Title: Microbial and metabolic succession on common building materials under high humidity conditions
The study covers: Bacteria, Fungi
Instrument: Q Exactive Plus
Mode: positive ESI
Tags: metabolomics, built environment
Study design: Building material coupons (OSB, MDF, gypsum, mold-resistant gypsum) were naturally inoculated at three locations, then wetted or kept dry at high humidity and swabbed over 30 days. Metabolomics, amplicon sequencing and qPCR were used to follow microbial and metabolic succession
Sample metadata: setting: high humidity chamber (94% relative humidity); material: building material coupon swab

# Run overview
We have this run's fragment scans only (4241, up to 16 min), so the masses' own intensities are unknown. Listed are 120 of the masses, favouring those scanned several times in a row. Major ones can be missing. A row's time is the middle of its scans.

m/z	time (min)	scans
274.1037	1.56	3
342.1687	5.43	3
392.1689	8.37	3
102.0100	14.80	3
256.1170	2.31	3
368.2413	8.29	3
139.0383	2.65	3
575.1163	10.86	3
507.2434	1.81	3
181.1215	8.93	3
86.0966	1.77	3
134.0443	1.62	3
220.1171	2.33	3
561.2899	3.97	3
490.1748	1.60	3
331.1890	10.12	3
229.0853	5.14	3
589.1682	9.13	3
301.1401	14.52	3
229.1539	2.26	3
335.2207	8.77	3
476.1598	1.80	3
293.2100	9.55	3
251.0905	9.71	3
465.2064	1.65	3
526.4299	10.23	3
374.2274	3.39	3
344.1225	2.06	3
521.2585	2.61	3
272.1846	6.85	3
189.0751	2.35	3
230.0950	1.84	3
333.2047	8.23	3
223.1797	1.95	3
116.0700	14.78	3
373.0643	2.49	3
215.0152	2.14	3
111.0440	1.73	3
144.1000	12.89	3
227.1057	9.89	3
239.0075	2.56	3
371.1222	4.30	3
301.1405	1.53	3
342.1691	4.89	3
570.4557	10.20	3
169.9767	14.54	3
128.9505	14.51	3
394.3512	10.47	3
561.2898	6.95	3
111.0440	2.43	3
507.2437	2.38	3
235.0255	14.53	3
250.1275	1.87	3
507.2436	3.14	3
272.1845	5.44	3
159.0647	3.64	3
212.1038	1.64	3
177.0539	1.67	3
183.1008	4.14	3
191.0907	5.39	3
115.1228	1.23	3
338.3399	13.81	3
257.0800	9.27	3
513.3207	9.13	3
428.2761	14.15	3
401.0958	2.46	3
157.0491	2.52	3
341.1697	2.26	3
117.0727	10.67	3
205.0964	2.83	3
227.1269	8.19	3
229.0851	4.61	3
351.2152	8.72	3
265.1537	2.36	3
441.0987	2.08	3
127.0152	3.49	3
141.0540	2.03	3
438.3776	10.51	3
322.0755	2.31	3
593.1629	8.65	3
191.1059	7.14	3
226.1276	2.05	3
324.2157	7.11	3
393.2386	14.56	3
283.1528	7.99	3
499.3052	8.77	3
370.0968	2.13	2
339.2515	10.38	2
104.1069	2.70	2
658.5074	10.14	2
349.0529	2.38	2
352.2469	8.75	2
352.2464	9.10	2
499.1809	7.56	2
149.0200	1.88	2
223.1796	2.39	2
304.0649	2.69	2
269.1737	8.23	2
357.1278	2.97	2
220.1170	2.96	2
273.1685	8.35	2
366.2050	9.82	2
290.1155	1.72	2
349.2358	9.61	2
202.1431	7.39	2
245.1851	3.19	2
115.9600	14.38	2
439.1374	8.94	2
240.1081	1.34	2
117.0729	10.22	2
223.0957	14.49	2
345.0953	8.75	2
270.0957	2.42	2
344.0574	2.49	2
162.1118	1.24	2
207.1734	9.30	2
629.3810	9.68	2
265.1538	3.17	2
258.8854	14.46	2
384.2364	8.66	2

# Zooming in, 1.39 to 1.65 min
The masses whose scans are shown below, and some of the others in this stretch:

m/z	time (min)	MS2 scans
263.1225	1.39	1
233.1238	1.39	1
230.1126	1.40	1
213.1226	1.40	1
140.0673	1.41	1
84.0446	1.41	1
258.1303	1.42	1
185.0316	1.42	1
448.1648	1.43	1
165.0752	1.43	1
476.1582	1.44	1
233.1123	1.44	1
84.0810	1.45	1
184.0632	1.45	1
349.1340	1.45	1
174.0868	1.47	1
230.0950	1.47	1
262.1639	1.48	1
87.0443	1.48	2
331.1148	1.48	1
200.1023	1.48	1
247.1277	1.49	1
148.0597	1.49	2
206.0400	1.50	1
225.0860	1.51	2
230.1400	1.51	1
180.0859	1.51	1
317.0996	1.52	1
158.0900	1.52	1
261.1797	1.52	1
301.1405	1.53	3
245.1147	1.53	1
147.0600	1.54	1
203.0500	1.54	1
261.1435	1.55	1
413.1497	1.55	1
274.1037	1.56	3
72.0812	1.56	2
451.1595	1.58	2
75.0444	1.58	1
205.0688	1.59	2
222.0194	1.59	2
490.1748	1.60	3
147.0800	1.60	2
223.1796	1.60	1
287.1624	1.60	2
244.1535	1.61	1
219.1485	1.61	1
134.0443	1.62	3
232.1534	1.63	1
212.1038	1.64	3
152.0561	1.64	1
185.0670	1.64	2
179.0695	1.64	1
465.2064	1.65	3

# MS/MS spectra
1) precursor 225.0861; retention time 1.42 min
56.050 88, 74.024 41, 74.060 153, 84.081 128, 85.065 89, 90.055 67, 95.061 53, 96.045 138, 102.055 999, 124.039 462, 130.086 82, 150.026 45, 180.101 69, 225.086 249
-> The ion is C10H13N2O4+. Class: Carboxylic acids and derivatives.
Peak assignments:
- 56.050 = C3H6N+ loss of C7H7NO4
- 74.024 = C2H4NO2+ loss of C8H9NO2
- 74.060 = C3H8NO+ loss of C7H5NO3
- 84.081 = C5H10N+ loss of C5H3NO4
- 85.065 = C5H9O+ loss of C5H4N2O3
- 90.055 = C3H8NO2+ loss of C7H5NO2
- 95.061 = C5H7N2+ loss of C5H6O4
- 96.045 = C5H6NO+ loss of C5H7NO3
- 102.055 = C4H8NO2+ loss of C6H5NO2
- 124.039 = C6H6NO2+ loss of C4H7NO2
- 225.086 = C10H13N2O4+ (precursor)

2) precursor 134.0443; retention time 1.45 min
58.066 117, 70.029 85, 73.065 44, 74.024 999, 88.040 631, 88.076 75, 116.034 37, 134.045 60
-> The ion is C4H8NO4+. Class: Carboxylic acids and derivatives.
Peak assignments:
- 70.029 = C3H4NO+ loss of CH2O2 + H2O
- 74.024 = C2H4NO2+ loss of C2H4O2
- 88.040 = C3H6NO2+ loss of CH2O2
- 134.045 = C4H8NO4+ (precursor)

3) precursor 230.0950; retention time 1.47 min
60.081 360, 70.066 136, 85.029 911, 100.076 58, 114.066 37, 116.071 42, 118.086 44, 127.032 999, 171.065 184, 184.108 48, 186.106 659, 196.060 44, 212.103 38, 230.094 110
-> Tentative: Ergothioneine (C9H16N3O2S, [M]+), C[N+](C)(C)C(Cc1c[nH]c(=S)[nH]1)C(=O)O, or a close isomer.
Peak assignments:
- 60.081 = C3H10N+ loss of C6H6N2O2S
- 127.032 = C5H7N2S+ loss of C4H9NO2
- 186.106 = C8H16N3S+ loss of CO2
- 230.094 = C9H16N3O2S+ (precursor)

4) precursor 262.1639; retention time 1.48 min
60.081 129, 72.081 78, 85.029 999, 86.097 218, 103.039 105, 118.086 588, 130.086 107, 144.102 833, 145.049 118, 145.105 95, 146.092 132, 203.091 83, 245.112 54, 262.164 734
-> Fragments are those of a acylcarnitine. Mass fits CAR 5:0;O, C12H23NO5, as [M+H]+.
Peak assignments:
- 60.081 = C3H10N+
- 72.081 = C4H10N+ loss of C8H14O5
- 85.029 = C4H5O2+ loss of C8H19NO3
- 86.097 = C5H12N+ loss of C7H12O5
- 103.039 = C4H7O3+ loss of C8H17NO2
- 118.086 = C5H12NO2+ loss of C7H12O3
- 130.086 = C6H12NO2+ loss of C6H12O3
- 144.102 = C7H14NO2+ loss of C5H10O3
- 145.049 = C6H9O4+ loss of C6H15NO
- 203.091 = C9H15O5+ loss of C3H9N
- 262.164 = C12H24NO5+ (precursor)

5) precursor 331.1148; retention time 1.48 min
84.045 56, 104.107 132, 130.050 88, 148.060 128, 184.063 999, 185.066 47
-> Low-mass fragments fit 130.050 C5H8NO3+, 104.107 C5H14NO+, 84.045 C4H6NO+. No confident formula. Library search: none.

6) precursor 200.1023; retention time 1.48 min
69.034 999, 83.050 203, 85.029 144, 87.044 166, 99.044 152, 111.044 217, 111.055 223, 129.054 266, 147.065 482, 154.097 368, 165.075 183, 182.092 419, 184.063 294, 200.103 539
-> C8H14N3O3+; most likely C8H13N3O3 as [M+H]+. No structure assigned.
Peak assignments:
- 69.034 = C4H5O+ loss of C4H9N3O2
- 83.050 = C5H7O+ loss of C3H7N3O2
- 85.029 = C4H5O2+ loss of C4H9N3O
- 87.044 = C4H7O2+ loss of C4H7N3O
- 99.044 = C5H7O2+ loss of C3H7N3O
- 111.044 = C6H7O2+ loss of C2H7N3O
- 111.055 = C5H7N2O+ loss of C3H7NO2
- 129.054 = C6H9O3+ loss of C2H5N3
- 154.097 = C7H12N3O+ loss of CH2O2
- 182.092 = C8H12N3O2+ loss of H2O
- 200.103 = C8H14N3O3+ (precursor)
Chance of each structure for C8H13N3O3 [M+H]+:
- 4-(2-imino-3-methyl-5-oxoimidazolidin-1-yl)butanoic acid, CN1CC(=O)N(CCCC(=O)O)C1=N: 0.26
- not listed: 0.74

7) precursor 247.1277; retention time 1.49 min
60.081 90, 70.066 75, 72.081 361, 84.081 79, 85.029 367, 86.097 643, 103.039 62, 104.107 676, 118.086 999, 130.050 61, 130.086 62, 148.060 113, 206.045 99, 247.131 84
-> C10H19N2O5+; most likely C10H18N2O5 as [M+H]+. No structure assigned. Class: Carboxylic acids and derivatives.
Peak assignments:
- 60.081 = C3H10N+ loss of C7H9NO5
- 70.066 = C4H8N+ loss of C6H11NO5
- 72.081 = C4H10N+ loss of C6H9NO5
- 84.081 = C5H10N+ loss of C5H9NO5
- 85.029 = C4H5O2+ loss of C6H14N2O3
- 86.097 = C5H12N+ loss of C5H7NO5
- 103.039 = C4H7O3+ loss of C6H12N2O2
- 104.107 = C5H14NO+ loss of C5H5NO4
- 118.086 = C5H12NO2+ loss of C5H7NO3
- 130.050 = C5H8NO3+ loss of C5H11NO2
- 130.086 = C6H12NO2+ loss of C4H7NO3
- 148.060 = C5H10NO4+ loss of C5H9NO
- 247.131 = C10H19N2O5+ (precursor)

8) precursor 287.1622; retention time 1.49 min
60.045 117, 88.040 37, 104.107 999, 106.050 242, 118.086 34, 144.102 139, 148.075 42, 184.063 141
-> Low-mass fragments fit 106.050 C3H8NO3+, 104.107 C5H14NO+, 60.045 C2H6NO+. No confident formula. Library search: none.

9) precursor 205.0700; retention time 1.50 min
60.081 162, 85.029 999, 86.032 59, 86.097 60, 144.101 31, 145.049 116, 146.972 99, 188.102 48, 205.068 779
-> Losses from the precursor: C2H4O2 to 145.049. Low-mass fragments fit 85.029 C4H5O2+. No confident formula. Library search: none.

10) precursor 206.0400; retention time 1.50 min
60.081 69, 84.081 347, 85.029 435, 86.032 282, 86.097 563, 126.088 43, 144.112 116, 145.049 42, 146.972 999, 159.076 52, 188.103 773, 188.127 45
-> No confident formula. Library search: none.

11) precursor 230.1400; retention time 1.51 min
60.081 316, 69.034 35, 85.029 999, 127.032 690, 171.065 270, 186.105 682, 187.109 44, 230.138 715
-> Low-mass fragments fit 85.029 C4H5O2+, 60.081 C3H10N+. No confident formula. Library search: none.

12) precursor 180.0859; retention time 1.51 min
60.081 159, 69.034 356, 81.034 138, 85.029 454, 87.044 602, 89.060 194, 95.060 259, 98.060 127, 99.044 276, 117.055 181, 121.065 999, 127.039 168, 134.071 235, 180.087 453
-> The ion is C6H14NO5+.
Peak assignments:
- 60.081 = C3H10N+ loss of C3H4O5
- 69.034 = C4H5O+
- 81.034 = C5H5O+
- 85.029 = C4H5O2+
- 87.044 = C4H7O2+ loss of C2H7NO3
- 89.060 = C4H9O2+ loss of C2H5NO3
- 98.060 = C5H8NO+
- 99.044 = C5H7O2+
- 117.055 = C5H9O3+ loss of CH5NO2
- 127.039 = C6H7O3+ loss of 2 H2O + NH3
- 180.087 = C6H14NO5+ (precursor)

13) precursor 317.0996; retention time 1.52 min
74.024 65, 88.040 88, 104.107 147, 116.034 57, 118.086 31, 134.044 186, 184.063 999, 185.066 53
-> Low-mass fragments fit 116.034 C4H6NO3+, 104.107 C5H14NO+, 88.040 C3H6NO2+, 74.024 C2H4NO2+. No confident formula. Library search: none.

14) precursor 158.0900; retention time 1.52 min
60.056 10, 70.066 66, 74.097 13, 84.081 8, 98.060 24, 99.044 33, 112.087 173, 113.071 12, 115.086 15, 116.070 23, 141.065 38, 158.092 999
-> Low-mass fragments fit 141.065 C6H9N2O2+. No confident formula. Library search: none.

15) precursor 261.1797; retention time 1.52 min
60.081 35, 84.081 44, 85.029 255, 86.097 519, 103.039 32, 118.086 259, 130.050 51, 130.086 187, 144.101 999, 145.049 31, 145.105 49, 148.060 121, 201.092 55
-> The ion is C12H25N2O4+.
Peak assignments:
- 84.081 = C5H10N+ loss of C7H15NO4
- 85.029 = C4H5O2+ loss of C8H20N2O2
- 86.097 = C5H12N+ loss of C7H13NO4
- 118.086 = C5H12NO2+ loss of C7H13NO2
- 130.050 = C5H8NO3+ loss of C7H17NO
- 130.086 = C6H12NO2+ loss of C6H13NO2
- 144.101 = C7H14NO2+ loss of C5H11NO2
- 148.060 = C5H10NO4+ loss of C7H15N

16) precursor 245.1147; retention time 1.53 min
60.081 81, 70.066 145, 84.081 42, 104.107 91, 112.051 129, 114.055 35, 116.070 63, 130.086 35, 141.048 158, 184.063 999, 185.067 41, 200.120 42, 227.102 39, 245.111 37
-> Low-mass fragments fit 116.070 C5H10NO2+, 112.051 C4H6N3O+, 104.107 C5H14NO+, 70.066 C4H8N+, 60.081 C3H10N+. No confident formula. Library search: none.

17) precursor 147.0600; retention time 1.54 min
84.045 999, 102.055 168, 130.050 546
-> Low-mass fragments fit 84.045 C4H6NO+. No confident formula. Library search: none.

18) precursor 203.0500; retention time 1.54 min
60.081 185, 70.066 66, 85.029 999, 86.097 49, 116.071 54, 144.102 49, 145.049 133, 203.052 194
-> Low-mass fragments fit 116.071 C5H10NO2+, 85.029 C4H5O2+, 70.066 C4H8N+, 60.081 C3H10N+. No confident formula. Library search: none.

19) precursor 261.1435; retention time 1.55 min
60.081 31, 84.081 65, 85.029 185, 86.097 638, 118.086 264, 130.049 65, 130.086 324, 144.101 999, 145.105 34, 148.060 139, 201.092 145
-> Tentatively Leu-Glu, CC(C)CC(N)C(=O)NC(CCC(=O)O)C(=O)O or a related isomer (C11H20N2O5, [M+H]+).
Peak assignments:
- 84.081 = C5H10N+ loss of C6H11NO5
- 85.029 = C4H5O2+ loss of C7H16N2O3
- 86.097 = C5H12N+ loss of C6H9NO5
- 118.086 = C5H12NO2+ loss of C6H9NO3
- 130.049 = C5H8NO3+ loss of C6H13NO2
- 130.086 = C6H12NO2+ loss of C5H9NO3
- 144.101 = C7H14NO2+ loss of C4H7NO3
- 148.060 = C5H10NO4+ loss of C6H11NO

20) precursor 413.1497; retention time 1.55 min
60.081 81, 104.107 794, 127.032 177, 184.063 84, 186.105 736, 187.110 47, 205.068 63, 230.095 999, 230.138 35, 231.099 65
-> Low-mass fragments fit 104.107 C5H14NO+, 60.081 C3H10N+. No confident formula. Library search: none.

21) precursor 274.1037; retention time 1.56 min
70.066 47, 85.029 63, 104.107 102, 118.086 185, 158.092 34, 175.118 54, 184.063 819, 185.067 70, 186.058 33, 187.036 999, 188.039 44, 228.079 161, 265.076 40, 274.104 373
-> Tentative composition C13H17NNaO4+. A better scan would help confirm this.
Peak assignments:
- 70.066 = C4H8N+
- 85.029 = C4H5O2+ loss of C9H12NNaO2
- 104.107 = C5H14NO+ loss of C8H3NaO3
- 118.086 = C5H12NO2+ loss of C8H5NaO2
- 187.036 = C9H8NaO3+ loss of C4H9NO
- 274.104 = C13H17NNaO4+ (precursor)
Chance of each structure for C13H17NO4 [M+Na]+:
- 2-hydroxy-3-methoxy-5-(morpholin-4-ylmethyl)benzaldehyde, COc1cc(CN2CCOCC2)cc(C=O)c1O: 0.14
- methyl 2-hydroxy-5-(morpholin-4-ylmethyl)benzoate, COC(=O)c1cc(CN2CCOCC2)ccc1O: 0.03
- not listed: 0.83

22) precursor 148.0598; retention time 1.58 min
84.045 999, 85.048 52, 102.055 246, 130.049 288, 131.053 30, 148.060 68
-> [M+H]+, C5H9NO4, C(CC(=O)O)C(N)C(=O)O, glutamic acid [level 2] Stereochemistry is not determined.
Peak assignments:
- 84.045 = C4H6NO+ loss of CH2O2 + H2O
- 102.055 = C4H8NO2+ loss of CH2O2
- 130.049 = C5H8NO3+ loss of H2O
- 148.060 = C5H10NO4+ (precursor)

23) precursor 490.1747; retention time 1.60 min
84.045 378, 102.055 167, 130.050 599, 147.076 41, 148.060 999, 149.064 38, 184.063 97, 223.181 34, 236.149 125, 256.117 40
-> Probably not a sample metabolite as such: magnesium adduct ion, MgC17H30N4O11+.

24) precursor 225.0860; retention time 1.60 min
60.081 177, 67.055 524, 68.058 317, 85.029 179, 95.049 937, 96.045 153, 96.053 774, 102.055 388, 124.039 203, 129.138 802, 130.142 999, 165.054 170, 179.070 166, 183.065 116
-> Tentative composition C10H13N2O4+.

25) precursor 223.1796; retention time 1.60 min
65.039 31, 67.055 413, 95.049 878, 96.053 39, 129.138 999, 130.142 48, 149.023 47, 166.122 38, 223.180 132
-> C13H23N2O+; most likely C13H22N2O as [M+H]+. No structure assigned.
Peak assignments:
- 67.055 = C5H7+ loss of C8H16N2O
- 95.049 = C6H7O+ loss of C7H16N2
- 129.138 = C7H17N2+ loss of C6H6O
- 223.180 = C13H23N2O+ (precursor)
Chance of each structure for C13H22N2O [M+H]+:
- Nigragillin, CC=CC=CC(=O)N1CC(C)N(C)CC1C: 0.28
- 1-(2,4,6-trimethylpiperazin-1-yl)hexa-2,4-dien-1-one, CC=CC=CC(=O)N1C(C)CN(C)CC1C: 0.10
- not listed: 0.62

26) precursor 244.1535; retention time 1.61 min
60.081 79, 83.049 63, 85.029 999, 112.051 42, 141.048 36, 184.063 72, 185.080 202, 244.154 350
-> Tentative composition C12H22NO4+. Another ion of the same compound would help confirm this.
Peak assignments:
- 83.049 = C5H7O+ loss of C7H15NO3
- 85.029 = C4H5O2+ loss of C8H17NO2
- 185.080 = C9H13O4+ loss of C3H9N
- 244.154 = C12H22NO4+ (precursor)

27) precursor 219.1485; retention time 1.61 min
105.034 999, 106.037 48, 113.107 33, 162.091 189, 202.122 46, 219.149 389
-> The ion is C13H19N2O+. Class: Benzene and substituted derivatives.
Peak assignments:
- 105.034 = C7H5O+ loss of C6H14N2
- 162.091 = C10H12NO+ loss of C3H7N
- 202.122 = C13H16NO+ loss of NH3
- 219.149 = C13H19N2O+ (precursor)

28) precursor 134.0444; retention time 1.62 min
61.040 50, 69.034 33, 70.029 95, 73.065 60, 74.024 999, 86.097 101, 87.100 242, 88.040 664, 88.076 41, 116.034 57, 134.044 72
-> Aspartic acid, NC(CC(=O)O)C(=O)O; C4H7NO4, [M+H]+. No standard was run. Class: Carboxylic acids and derivatives.
Peak assignments:
- 70.029 = C3H4NO+ loss of CH2O2 + H2O
- 74.024 = C2H4NO2+ loss of C2H4O2
- 88.040 = C3H6NO2+ loss of CH2O2
- 116.034 = C4H6NO3+ loss of H2O
- 134.044 = C4H8NO4+ (precursor)
Chance of each structure for C4H7NO4 [M+H]+:
- Aspartic acid, NC(CC(=O)O)C(=O)O: 0.94
- not listed: 0.06

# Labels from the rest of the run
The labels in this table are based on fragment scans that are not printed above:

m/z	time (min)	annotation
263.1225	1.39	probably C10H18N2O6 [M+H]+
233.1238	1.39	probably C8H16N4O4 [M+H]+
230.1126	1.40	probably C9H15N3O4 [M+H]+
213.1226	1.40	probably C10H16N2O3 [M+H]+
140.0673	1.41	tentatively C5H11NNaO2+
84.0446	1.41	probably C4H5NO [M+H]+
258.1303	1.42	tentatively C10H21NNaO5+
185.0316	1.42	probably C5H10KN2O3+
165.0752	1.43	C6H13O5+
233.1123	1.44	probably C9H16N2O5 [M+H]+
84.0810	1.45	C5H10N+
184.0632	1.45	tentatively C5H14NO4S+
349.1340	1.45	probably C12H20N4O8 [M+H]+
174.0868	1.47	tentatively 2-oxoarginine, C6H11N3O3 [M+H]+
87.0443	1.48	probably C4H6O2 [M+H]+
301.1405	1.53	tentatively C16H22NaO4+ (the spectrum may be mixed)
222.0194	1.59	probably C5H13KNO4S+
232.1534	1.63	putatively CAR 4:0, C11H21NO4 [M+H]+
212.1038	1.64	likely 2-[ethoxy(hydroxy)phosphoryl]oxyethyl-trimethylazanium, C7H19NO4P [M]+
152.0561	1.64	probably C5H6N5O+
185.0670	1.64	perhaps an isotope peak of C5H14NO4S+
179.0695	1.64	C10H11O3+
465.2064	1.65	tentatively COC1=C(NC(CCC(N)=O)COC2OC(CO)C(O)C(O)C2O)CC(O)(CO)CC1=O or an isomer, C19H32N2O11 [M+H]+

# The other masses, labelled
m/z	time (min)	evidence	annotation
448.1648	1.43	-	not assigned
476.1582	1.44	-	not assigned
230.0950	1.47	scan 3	tentatively Ergothioneine or an isomer, C9H16N3O2S [M]+
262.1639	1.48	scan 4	CAR 5:0;O, C12H23NO5 [M+H]+
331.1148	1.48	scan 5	not assigned
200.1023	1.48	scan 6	probably C8H13N3O3 [M+H]+
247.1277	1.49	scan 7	probably C10H18N2O5 [M+H]+
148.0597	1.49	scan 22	putatively glutamic acid, C5H9NO4 [M+H]+
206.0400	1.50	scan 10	not assigned
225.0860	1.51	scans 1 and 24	C10H13N2O4+
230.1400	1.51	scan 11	not assigned
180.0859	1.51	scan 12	C6H14NO5+
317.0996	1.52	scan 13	not assigned
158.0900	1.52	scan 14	not assigned
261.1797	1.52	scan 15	C12H25N2O4+
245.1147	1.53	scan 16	not assigned
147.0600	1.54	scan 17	not assigned
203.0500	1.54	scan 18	not assigned
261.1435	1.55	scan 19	tentatively Leu-Glu or an isomer, C11H20N2O5 [M+H]+
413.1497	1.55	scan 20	not assigned
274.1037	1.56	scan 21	tentatively C13H17NNaO4+
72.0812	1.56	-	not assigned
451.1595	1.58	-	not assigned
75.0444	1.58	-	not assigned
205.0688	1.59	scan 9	not assigned
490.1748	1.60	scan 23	probably a magnesium adduct ion
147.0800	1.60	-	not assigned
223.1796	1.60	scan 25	probably C13H22N2O [M+H]+
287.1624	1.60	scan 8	not assigned
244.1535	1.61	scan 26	tentatively C12H22NO4+
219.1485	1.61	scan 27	C13H19N2O+
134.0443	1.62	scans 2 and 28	Aspartic acid, C4H7NO4 [M+H]+